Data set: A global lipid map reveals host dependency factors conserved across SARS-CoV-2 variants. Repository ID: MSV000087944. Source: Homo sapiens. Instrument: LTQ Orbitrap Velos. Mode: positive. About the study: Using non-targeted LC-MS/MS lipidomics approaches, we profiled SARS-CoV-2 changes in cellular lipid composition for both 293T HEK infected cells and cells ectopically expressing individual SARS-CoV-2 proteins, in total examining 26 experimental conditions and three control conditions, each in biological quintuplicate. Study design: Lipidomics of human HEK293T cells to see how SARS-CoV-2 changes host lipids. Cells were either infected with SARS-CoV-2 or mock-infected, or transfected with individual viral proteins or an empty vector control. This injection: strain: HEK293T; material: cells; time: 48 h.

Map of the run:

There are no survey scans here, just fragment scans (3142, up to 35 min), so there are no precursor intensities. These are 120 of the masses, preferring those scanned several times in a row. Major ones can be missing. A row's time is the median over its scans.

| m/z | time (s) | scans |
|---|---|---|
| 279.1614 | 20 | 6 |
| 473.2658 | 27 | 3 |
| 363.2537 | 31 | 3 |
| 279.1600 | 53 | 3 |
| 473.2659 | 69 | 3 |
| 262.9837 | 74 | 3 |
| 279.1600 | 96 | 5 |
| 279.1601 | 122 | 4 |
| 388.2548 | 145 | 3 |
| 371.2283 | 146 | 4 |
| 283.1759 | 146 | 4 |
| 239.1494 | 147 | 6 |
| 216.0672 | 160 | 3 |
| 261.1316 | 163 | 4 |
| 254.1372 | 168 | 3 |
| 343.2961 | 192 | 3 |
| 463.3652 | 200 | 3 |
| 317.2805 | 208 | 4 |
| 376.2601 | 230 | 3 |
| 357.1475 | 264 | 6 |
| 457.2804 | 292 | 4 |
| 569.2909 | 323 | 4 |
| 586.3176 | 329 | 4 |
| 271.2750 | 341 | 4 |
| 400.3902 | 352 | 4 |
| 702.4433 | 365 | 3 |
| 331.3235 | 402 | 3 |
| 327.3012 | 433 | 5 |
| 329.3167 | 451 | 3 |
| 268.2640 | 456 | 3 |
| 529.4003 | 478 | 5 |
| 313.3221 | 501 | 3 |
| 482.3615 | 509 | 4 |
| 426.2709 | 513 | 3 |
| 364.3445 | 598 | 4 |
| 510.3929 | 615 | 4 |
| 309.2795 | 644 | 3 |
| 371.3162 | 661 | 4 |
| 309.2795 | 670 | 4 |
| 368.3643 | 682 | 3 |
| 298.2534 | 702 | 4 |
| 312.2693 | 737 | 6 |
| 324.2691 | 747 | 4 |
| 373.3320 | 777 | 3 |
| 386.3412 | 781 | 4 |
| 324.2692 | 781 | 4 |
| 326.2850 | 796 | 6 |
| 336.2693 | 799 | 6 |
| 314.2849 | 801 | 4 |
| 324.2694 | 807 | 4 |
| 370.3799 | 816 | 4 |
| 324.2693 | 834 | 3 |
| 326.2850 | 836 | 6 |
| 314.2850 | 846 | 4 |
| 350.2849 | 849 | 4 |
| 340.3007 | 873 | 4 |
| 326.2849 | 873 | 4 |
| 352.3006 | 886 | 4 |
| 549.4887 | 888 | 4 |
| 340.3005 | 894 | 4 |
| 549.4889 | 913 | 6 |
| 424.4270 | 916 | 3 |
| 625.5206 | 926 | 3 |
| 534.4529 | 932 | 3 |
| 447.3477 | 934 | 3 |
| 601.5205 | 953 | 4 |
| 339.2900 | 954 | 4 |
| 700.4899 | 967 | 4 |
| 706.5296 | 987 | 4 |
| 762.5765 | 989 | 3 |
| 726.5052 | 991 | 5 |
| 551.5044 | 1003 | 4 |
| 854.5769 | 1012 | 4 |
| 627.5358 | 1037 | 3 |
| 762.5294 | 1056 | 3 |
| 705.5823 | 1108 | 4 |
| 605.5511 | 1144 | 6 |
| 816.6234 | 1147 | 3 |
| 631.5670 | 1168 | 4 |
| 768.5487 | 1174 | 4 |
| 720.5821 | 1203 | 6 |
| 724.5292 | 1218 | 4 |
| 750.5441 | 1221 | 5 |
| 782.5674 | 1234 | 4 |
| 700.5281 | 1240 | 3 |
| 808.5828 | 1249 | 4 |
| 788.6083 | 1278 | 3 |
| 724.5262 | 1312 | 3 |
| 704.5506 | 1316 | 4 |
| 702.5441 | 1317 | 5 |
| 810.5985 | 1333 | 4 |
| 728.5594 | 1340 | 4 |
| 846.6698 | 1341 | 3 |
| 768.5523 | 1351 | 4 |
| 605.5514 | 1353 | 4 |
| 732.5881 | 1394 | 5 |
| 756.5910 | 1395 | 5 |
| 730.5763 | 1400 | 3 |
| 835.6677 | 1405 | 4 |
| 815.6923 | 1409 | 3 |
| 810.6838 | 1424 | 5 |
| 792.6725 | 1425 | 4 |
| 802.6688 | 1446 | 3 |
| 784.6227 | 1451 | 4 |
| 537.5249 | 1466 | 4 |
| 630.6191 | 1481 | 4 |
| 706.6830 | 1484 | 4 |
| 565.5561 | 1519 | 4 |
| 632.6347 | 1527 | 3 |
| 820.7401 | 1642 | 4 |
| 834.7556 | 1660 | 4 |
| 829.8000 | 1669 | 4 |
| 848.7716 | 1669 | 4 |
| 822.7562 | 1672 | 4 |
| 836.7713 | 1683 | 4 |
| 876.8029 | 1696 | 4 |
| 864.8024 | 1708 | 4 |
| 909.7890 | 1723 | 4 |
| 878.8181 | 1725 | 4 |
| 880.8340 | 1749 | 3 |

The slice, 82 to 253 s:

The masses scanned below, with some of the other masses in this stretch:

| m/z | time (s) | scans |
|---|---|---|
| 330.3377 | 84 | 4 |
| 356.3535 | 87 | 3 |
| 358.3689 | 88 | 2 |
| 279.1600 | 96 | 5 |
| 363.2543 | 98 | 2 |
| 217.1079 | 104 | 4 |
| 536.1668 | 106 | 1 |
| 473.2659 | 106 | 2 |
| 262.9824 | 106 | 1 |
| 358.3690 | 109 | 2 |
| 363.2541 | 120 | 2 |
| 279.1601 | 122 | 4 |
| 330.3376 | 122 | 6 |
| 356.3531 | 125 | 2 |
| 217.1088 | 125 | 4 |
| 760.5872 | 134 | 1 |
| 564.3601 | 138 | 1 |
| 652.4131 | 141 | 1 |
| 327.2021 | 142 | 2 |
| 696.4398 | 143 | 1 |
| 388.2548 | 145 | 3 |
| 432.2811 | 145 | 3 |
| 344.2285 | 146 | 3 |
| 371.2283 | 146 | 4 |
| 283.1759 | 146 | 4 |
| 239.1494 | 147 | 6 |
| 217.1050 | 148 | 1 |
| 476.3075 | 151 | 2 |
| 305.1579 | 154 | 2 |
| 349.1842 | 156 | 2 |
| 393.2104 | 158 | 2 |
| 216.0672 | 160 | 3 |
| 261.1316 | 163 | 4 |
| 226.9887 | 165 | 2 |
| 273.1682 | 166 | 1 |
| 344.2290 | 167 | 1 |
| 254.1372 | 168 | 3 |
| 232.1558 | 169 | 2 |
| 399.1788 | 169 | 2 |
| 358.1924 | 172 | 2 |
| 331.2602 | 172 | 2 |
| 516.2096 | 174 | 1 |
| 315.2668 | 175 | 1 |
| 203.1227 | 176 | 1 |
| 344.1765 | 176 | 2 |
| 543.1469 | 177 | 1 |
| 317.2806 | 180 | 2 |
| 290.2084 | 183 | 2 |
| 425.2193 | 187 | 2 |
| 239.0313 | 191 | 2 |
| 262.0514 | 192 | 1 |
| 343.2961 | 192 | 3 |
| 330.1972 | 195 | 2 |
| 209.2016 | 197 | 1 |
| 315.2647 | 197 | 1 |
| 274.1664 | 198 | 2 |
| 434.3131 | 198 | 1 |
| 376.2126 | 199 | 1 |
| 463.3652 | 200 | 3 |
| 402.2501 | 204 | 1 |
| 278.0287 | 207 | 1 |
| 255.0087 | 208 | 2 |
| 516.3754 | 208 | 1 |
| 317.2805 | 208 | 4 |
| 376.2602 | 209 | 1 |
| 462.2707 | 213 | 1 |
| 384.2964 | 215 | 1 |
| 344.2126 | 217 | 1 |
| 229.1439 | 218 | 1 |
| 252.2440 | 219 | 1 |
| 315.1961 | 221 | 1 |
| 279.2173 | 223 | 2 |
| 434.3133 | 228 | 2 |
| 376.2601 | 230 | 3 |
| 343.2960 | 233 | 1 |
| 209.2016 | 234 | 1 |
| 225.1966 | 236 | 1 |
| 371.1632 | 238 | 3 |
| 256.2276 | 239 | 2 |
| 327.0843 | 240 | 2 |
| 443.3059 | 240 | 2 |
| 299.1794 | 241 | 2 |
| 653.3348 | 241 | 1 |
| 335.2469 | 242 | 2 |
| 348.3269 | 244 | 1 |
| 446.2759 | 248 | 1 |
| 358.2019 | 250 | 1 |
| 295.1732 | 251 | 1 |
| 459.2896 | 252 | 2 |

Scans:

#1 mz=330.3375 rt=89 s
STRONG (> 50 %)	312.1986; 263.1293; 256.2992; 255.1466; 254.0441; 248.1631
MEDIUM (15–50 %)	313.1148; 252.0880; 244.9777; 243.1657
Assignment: Ion formula probably C20H44NO2+. Much of the strong signal is not assigned to this ion.

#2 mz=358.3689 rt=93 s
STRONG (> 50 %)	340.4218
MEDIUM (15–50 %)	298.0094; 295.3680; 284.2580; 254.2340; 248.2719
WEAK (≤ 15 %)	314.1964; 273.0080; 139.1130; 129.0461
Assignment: Ion formula probably C22H48NO2+. Much of the strong signal is not assigned to this ion.

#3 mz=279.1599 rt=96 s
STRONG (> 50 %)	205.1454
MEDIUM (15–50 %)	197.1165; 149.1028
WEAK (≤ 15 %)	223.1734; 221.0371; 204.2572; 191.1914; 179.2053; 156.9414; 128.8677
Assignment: Ion formula probably C16H23O4+. A better scan would help confirm this.

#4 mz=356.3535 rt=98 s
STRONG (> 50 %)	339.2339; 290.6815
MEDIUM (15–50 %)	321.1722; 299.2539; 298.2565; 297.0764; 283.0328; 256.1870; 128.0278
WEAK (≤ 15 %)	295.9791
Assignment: Ion formula probably C22H46NO2+. A better scan would help confirm this. Much of the strong signal is not assigned to this ion.

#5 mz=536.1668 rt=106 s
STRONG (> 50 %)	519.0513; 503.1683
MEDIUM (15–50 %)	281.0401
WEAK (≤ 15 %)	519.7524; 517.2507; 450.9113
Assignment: Reads as siloxane background ion. A better scan would help confirm this. (p = 0.93)

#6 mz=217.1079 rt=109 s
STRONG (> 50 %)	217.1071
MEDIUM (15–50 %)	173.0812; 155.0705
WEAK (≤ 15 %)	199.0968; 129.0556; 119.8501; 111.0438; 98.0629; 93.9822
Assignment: Precursor loses H2O to 199.0968. Formula candidates: C10H17O5+, score 0.75. If right, neutral C10H16O5, [M+H]+. Assuming C10H17O5+: assigned product ions: 173.0812 C8H13O4+, 155.0705 C8H11O3+, 111.0438 C6H7O2+. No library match.

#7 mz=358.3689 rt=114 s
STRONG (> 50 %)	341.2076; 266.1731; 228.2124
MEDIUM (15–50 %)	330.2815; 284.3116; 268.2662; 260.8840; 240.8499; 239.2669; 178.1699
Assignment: Ion formula probably C22H48NO2+. A better scan would help confirm this. Much of the strong signal is not assigned to this ion.

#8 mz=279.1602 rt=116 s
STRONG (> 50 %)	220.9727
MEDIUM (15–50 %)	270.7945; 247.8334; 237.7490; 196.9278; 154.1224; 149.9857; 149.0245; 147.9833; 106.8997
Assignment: Ion formula probably C16H23O4+. A better scan would help confirm this.

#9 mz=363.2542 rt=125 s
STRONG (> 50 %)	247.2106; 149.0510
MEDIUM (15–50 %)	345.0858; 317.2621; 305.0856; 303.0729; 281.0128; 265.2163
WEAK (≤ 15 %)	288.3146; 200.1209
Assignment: Ion formula probably C22H35O4+. A better scan would help confirm this. Much of the strong signal is not assigned to this ion.

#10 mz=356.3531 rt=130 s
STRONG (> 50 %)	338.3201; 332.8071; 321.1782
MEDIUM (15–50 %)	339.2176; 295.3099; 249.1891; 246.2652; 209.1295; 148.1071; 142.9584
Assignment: The ion is C22H46NO2+. Much of the strong signal is not assigned to this ion.

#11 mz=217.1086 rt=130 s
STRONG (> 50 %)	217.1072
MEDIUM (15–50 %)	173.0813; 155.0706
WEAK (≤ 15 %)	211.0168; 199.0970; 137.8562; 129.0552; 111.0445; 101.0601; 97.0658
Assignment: Fragments with one fitting formula: 173.0813 C8H13O4+, 155.0706 C8H11O3+, 129.0552 C6H9O3+, 111.0445 C6H7O2+, 101.0601 C5H9O2+. No formula scored well. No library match.

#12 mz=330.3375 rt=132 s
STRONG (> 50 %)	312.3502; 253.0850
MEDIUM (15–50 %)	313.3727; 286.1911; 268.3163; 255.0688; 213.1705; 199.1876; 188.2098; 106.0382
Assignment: Ion formula probably C20H44NO2+. Much of the strong signal is not assigned to this ion.

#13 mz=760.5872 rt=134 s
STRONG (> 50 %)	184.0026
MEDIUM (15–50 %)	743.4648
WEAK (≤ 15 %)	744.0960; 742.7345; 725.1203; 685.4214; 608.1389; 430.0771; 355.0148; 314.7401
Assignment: Ion formula probably C42H83NO8P+.

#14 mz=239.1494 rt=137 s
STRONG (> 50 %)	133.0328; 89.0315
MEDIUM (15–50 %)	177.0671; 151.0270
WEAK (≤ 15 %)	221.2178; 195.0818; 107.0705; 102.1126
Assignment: The ion is C10H23O6+. A better scan would help confirm this. Much of the strong signal is not assigned to this ion.

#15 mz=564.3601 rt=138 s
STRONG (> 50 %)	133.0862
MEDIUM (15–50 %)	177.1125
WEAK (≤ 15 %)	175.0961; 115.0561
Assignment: Assigned ions: 177.1125 C8H17O4+, 175.0961 C8H15O4+, 133.0862 C6H13O3+. [M+NH4]+ of C24H50O13: dodecaethylene glycol, OCCOCCOCCOCCOCCOCCOCCOCCOCCOCCOCCOCCO. (p = 0.91). Class: Organooxygen compounds.
Chance of each structure for C24H50O13 [M+NH4]+: dodecaethylene glycol, OCCOCCOCCOCCOCCOCCOCCOCCOCCOCCOCCOCCO, p=0.91; other, p=0.09

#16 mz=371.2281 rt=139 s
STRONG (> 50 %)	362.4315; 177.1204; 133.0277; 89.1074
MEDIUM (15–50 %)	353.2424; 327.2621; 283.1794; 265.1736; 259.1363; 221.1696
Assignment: The ion is C16H35O9+. A better scan would help confirm this. Much of the strong signal is not assigned to this ion.

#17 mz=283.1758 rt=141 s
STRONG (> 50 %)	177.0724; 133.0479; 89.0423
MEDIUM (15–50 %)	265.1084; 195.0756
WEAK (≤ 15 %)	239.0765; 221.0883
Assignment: Ion formula probably C12H27O7+. A better scan would help confirm this. Much of the strong signal is not assigned to this ion.

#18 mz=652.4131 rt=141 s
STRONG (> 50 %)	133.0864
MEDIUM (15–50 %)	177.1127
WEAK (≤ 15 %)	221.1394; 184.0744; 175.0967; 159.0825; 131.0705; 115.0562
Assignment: Fragment formulas: 177.1127 C8H17O4+, 175.0967 C8H15O4+, 133.0864 C6H13O3+. Likely HO-PEG14-OH, OCCOCCOCCOCCOCCOCCOCCOCCOCCOCCOCCOCCOCCOCCO (C28H58O15, [M+NH4]+). (p = 0.80). Class: Organooxygen compounds.
Chance of each structure for C28H58O15 [M+NH4]+: HO-PEG14-OH, OCCOCCOCCOCCOCCOCCOCCOCCOCCOCCOCCOCCOCCOCCO, p=0.80; other, p=0.20

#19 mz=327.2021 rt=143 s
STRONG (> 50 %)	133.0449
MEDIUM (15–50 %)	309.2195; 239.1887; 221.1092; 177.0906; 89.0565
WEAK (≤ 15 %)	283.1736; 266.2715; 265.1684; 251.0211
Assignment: Ion formula probably C14H31O8+. Much of the strong signal is not assigned to this ion.

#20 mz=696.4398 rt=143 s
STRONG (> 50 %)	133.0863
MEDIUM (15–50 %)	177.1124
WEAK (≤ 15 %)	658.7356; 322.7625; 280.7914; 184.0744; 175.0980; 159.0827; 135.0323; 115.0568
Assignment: Likely HO-PEG15-OH, OCCOCCOCCOCCOCCOCCOCCOCCOCCOCCOCCOCCOCCOCCOCCO (C30H62O16, [M+NH4]+). A better scan would help confirm this. (p = 0.72).
Chance of each structure for C30H62O16 [M+NH4]+: HO-PEG15-OH, OCCOCCOCCOCCOCCOCCOCCOCCOCCOCCOCCOCCOCCOCCOCCO, p=0.72; other, p=0.28

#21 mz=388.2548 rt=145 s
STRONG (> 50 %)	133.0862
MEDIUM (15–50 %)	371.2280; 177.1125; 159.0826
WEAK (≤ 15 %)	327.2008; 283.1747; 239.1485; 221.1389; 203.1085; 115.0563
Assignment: Fragment formulas: 177.1125 C8H17O4+, 133.0862 C6H13O3+. [M+NH4]+ of C16H34O9: Octaethylene glycol, OCCOCCOCCOCCOCCOCCOCCOCCO. (p = 0.90). Class: Organooxygen compounds.
Chance of each structure for C16H34O9 [M+NH4]+: Octaethylene glycol, OCCOCCOCCOCCOCCOCCOCCOCCO, p=0.90; other, p=0.10

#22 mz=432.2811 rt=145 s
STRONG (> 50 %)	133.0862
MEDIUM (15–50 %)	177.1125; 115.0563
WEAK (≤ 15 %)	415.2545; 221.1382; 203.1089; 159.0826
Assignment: [M+NH4]+ of C18H38O10: Nonaethylene glycol, OCCOCCOCCOCCOCCOCCOCCOCCOCCO. (p = 0.90). Class: Organooxygen compounds.
Chance of each structure for C18H38O10 [M+NH4]+: Nonaethylene glycol, OCCOCCOCCOCCOCCOCCOCCOCCOCCO, p=0.90; other, p=0.10

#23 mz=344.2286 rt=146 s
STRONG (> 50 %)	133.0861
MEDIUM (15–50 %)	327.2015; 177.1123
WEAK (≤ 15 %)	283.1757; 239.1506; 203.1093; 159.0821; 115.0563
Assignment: Fragment formulas: 327.2015 C14H31O8+, 177.1123 C8H17O4+, 133.0861 C6H13O3+. [M+NH4]+ of C14H30O8: heptaethylene glycol, OCCOCCOCCOCCOCCOCCOCCO. (p = 0.99). Class: Organooxygen compounds.
Chance of each structure for C14H30O8 [M+NH4]+: heptaethylene glycol, OCCOCCOCCOCCOCCOCCOCCO, p=0.99; other, p=0.01

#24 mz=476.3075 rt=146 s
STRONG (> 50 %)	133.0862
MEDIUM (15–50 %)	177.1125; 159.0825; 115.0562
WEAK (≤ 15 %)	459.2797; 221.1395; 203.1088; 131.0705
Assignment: [M+NH4]+ of C20H42O11: decaethylene glycol, OCCOCCOCCOCCOCCOCCOCCOCCOCCOCCO. (p = 0.91). Class: Organooxygen compounds.
Chance of each structure for C20H42O11 [M+NH4]+: decaethylene glycol, OCCOCCOCCOCCOCCOCCOCCOCCOCCOCCO, p=0.91; other, p=0.09

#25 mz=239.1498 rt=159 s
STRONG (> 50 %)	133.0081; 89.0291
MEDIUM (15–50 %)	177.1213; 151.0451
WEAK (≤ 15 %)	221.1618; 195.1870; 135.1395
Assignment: The ion is C10H23O6+. A better scan would help confirm this. Much of the strong signal is not assigned to this ion.

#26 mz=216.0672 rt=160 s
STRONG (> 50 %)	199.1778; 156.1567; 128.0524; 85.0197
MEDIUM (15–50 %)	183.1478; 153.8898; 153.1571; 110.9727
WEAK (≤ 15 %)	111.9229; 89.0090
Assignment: Ion formula probably C7H15NNaO3S+. A better scan would help confirm this. Much of the strong signal is not assigned to this ion.

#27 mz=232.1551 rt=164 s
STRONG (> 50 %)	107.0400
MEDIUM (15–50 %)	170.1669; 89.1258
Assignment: Ion formula probably C11H22NO4+. Much of the strong signal is not assigned to this ion.

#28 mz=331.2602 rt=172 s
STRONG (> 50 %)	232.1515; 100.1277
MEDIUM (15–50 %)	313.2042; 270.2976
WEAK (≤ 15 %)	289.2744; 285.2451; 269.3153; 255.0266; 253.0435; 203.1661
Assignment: Ion formula probably C17H35N2O4+. A better scan would help confirm this. Much of the strong signal is not assigned to this ion.

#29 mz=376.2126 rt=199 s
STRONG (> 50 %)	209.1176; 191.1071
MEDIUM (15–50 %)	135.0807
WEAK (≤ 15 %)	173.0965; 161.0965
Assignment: Fragments: 209.1176 C12H17O3+, 191.1071 C12H15O2+, 173.0965 C12H13O+, 161.0965 C11H13O+, 135.0807 C9H11O+. [M+NH4]+, C21H26O5, CC(C)(c1ccc(OCC(O)CO)cc1)c1ccc(OCC2CO2)cc1, Bisphenol A (2,3-dihydroxypropyl) glycidyl ether [level 2]

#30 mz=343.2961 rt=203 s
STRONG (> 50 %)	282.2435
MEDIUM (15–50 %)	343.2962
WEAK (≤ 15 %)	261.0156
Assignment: The ion is C19H39N2O3+. (p = 0.99)

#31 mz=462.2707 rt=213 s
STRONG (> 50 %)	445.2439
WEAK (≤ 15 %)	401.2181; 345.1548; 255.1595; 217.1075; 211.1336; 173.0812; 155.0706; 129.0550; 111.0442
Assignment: Assigned ions: 445.2439 C22H37O9+, 217.1075 C10H17O5+, 173.0812 C8H13O4+. Likely formula C22H36O9 ([M+NH4]+, ion C22H40NO9+). (p = 0.82)

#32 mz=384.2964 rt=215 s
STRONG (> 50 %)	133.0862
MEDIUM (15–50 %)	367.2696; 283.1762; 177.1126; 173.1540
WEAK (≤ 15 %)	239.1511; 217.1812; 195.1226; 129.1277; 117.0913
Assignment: Fragments: 367.2696 C18H39O7+, 177.1126 C8H17O4+, 173.1540 C10H21O2+, 133.0862 C6H13O3+. Likely formula C18H38O7 ([M+NH4]+, ion C18H42NO7+). (p = 0.99). Class: Organooxygen compounds.
Chance of each structure for C18H38O7 [M+NH4]+: CCCCCCOCCOCCOCCOCCOCCOCCO, p=0.43; CCC(C)CCOCCOCCOCCOCCOCCOCCO, p=0.08; other, p=0.49

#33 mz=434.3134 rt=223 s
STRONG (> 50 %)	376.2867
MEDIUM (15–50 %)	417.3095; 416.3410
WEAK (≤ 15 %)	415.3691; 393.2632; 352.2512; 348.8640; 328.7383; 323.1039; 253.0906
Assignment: Ion formula probably C23H40N5O3+. Another ion of the same compound would help confirm this.

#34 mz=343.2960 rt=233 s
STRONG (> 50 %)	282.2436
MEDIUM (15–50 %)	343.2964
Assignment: The ion is C19H39N2O3+. (p = 0.98)

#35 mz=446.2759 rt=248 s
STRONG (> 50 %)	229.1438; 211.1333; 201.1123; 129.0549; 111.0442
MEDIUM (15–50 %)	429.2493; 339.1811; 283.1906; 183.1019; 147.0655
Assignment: Assigned ions: 229.1438 C12H21O4+, 211.1333 C12H19O3+, 129.0549 C6H9O3+. Likely formula C22H36O8 ([M+NH4]+, ion C22H40NO8+). (p = 0.89).
Chance of each structure for C22H36O8 [M+NH4]+: O=C1CCCCC(=O)OCCCCOC(=O)CCCCC(=O)OCCCCCCO1 (in silico), p=0.09; CC1(C)COC(=O)CCCCC(=O)OCC(C)(C)COC(=O)CCCCC(=O)OC1, p=0.04; O=C1CCCCCCC(=O)OCCCCOC(=O)CCCCC(=O)OCCCCO1 (in silico), p=0.03; other, p=0.84

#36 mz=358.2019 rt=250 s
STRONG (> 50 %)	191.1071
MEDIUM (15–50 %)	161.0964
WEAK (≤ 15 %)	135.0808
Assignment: Peaks explained: 191.1071 C12H15O2+, 161.0964 C11H13O+. The ion is C21H28NO4+. (p = 1.00)

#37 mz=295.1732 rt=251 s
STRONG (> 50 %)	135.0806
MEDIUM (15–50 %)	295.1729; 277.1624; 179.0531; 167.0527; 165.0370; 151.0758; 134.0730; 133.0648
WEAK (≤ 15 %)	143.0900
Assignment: Peaks explained: 277.1624 C17H25OS+, 179.0531 C10H11OS+, 165.0370 C9H9OS+, 151.0758 C9H11O2+, 135.0806 C9H11O+, 133.0648 C9H9O+. Ion formula probably C17H27O2S+. (p = 0.79)

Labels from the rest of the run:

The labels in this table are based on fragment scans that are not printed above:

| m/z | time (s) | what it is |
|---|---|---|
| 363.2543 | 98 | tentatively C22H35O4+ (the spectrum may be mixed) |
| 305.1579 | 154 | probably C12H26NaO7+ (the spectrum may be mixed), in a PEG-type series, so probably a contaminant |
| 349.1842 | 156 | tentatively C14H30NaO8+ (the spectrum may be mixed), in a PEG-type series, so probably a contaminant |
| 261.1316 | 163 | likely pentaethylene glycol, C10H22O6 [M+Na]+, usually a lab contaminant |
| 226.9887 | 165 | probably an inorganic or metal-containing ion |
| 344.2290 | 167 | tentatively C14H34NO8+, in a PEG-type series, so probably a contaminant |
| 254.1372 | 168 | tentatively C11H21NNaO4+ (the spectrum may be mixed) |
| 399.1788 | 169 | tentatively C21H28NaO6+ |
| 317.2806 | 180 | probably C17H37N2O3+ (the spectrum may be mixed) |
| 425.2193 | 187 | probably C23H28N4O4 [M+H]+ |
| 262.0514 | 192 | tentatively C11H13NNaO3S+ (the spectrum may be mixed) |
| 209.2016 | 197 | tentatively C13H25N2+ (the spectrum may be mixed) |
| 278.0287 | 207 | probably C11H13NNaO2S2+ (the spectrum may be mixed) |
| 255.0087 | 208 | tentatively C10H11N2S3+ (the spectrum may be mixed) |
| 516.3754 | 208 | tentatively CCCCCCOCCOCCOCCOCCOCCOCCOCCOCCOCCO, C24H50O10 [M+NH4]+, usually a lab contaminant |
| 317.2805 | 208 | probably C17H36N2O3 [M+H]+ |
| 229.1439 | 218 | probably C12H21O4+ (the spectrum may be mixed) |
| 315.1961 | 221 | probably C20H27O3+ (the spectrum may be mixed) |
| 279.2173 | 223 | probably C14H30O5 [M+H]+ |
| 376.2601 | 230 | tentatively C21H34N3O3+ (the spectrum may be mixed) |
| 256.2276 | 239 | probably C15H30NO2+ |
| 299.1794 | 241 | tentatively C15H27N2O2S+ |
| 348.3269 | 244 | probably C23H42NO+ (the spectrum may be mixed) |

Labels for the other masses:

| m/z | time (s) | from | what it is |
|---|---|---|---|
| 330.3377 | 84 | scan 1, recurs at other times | tentatively C20H44NO2+ (the spectrum may be mixed) (perhaps background, or a peak's tail) |
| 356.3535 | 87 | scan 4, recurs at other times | tentatively C22H46NO2+ (the spectrum may be mixed) (perhaps background, or a peak's tail) |
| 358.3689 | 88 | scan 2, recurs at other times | tentatively C22H48NO2+ (the spectrum may be mixed) (perhaps background, or a peak's tail) |
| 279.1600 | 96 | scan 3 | tentatively C16H23O4+ |
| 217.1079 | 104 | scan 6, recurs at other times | no label (perhaps background, or a peak's tail) |
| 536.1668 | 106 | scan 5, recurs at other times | probably a siloxane background ion (perhaps background, or a peak's tail) |
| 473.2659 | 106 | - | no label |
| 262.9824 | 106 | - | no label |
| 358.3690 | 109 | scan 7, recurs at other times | tentatively C22H48NO2+ (the spectrum may be mixed) (perhaps background, or a peak's tail) |
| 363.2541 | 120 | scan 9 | tentatively C22H35O4+ (the spectrum may be mixed) |
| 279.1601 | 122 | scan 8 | tentatively C16H23O4+ |
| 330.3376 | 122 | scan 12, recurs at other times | tentatively C20H44NO2+ (the spectrum may be mixed) (perhaps background, or a peak's tail) |
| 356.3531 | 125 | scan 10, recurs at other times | probably C22H46NO2+ (the spectrum may be mixed) (perhaps background, or a peak's tail) |
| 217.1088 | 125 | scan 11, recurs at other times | no label (perhaps background, or a peak's tail) |
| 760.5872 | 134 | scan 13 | tentatively C42H83NO8P+ |
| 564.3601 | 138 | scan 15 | dodecaethylene glycol, C24H50O13 [M+NH4]+, usually a lab contaminant |
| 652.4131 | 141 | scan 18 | likely HO-PEG14-OH, C28H58O15 [M+NH4]+, usually a lab contaminant |
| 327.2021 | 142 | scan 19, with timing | probably [M+H]+ of the molecule that gives 344.2285 (heptaethylene glycol), usually a lab contaminant |
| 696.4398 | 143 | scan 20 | likely HO-PEG15-OH, C30H62O16 [M+NH4]+, usually a lab contaminant |
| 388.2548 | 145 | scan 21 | Octaethylene glycol, C16H34O9 [M+NH4]+, usually a lab contaminant |
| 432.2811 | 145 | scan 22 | Nonaethylene glycol, C18H38O10 [M+NH4]+, usually a lab contaminant |
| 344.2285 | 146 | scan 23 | heptaethylene glycol, C14H30O8 [M+NH4]+, usually a lab contaminant |
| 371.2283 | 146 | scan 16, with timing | probably [M+H]+ of the molecule that gives 388.2548 (Octaethylene glycol), usually a lab contaminant |
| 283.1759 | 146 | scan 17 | tentatively C12H27O7+ (the spectrum may be mixed) |
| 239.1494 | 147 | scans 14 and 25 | probably C10H23O6+ (the spectrum may be mixed) |
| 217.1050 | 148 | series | likely a PEG-type polymer or detergent, in a series with steps of C2H4O |
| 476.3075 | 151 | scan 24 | decaethylene glycol, C20H42O11 [M+NH4]+, usually a lab contaminant |
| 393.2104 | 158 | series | likely a PEG-type polymer or detergent, in a series with steps of C2H4O |
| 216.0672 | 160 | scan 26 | tentatively C7H15NNaO3S+ (the spectrum may be mixed) |
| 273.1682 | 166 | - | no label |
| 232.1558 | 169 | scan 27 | tentatively C11H22NO4+ (the spectrum may be mixed) |
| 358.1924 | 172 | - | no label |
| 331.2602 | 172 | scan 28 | tentatively C17H35N2O4+ (the spectrum may be mixed) |
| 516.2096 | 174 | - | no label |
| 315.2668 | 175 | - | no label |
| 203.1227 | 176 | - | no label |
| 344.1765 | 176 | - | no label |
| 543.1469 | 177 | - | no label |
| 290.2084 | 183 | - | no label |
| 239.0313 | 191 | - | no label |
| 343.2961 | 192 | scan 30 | C19H39N2O3+ |
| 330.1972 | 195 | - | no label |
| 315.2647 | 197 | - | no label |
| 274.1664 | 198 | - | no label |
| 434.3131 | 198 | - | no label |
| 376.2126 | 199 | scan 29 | putatively Bisphenol A (2,3-dihydroxypropyl) glycidyl ether, C21H26O5 [M+NH4]+, usually a lab contaminant |
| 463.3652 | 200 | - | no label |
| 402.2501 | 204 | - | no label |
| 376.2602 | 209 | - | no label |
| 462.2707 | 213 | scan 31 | probably C22H36O9 [M+NH4]+ |
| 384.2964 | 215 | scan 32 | probably C18H38O7 [M+NH4]+ |
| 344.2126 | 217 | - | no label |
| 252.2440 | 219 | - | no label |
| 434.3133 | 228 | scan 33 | tentatively C23H40N5O3+ |
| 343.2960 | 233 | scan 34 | C19H39N2O3+ |
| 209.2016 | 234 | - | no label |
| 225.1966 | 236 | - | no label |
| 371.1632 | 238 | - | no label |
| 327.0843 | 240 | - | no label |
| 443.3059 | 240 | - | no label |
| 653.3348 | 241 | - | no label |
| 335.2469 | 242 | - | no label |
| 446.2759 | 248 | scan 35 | probably C22H36O8 [M+NH4]+ |
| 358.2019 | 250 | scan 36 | C21H28NO4+ |
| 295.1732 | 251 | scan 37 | tentatively C17H27O2S+ |
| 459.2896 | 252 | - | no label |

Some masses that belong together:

- At 145 s, 2 masses probably come from one molecule, Octaethylene glycol (C16H34O9), usually a lab contaminant: 388.2548 [M+NH4]+ and 371.2283 [M+H]+.
- At 146 s, 2 masses probably come from one molecule, heptaethylene glycol (C14H30O8), usually a lab contaminant: 344.2285 [M+NH4]+ and 327.2021 [M+H]+.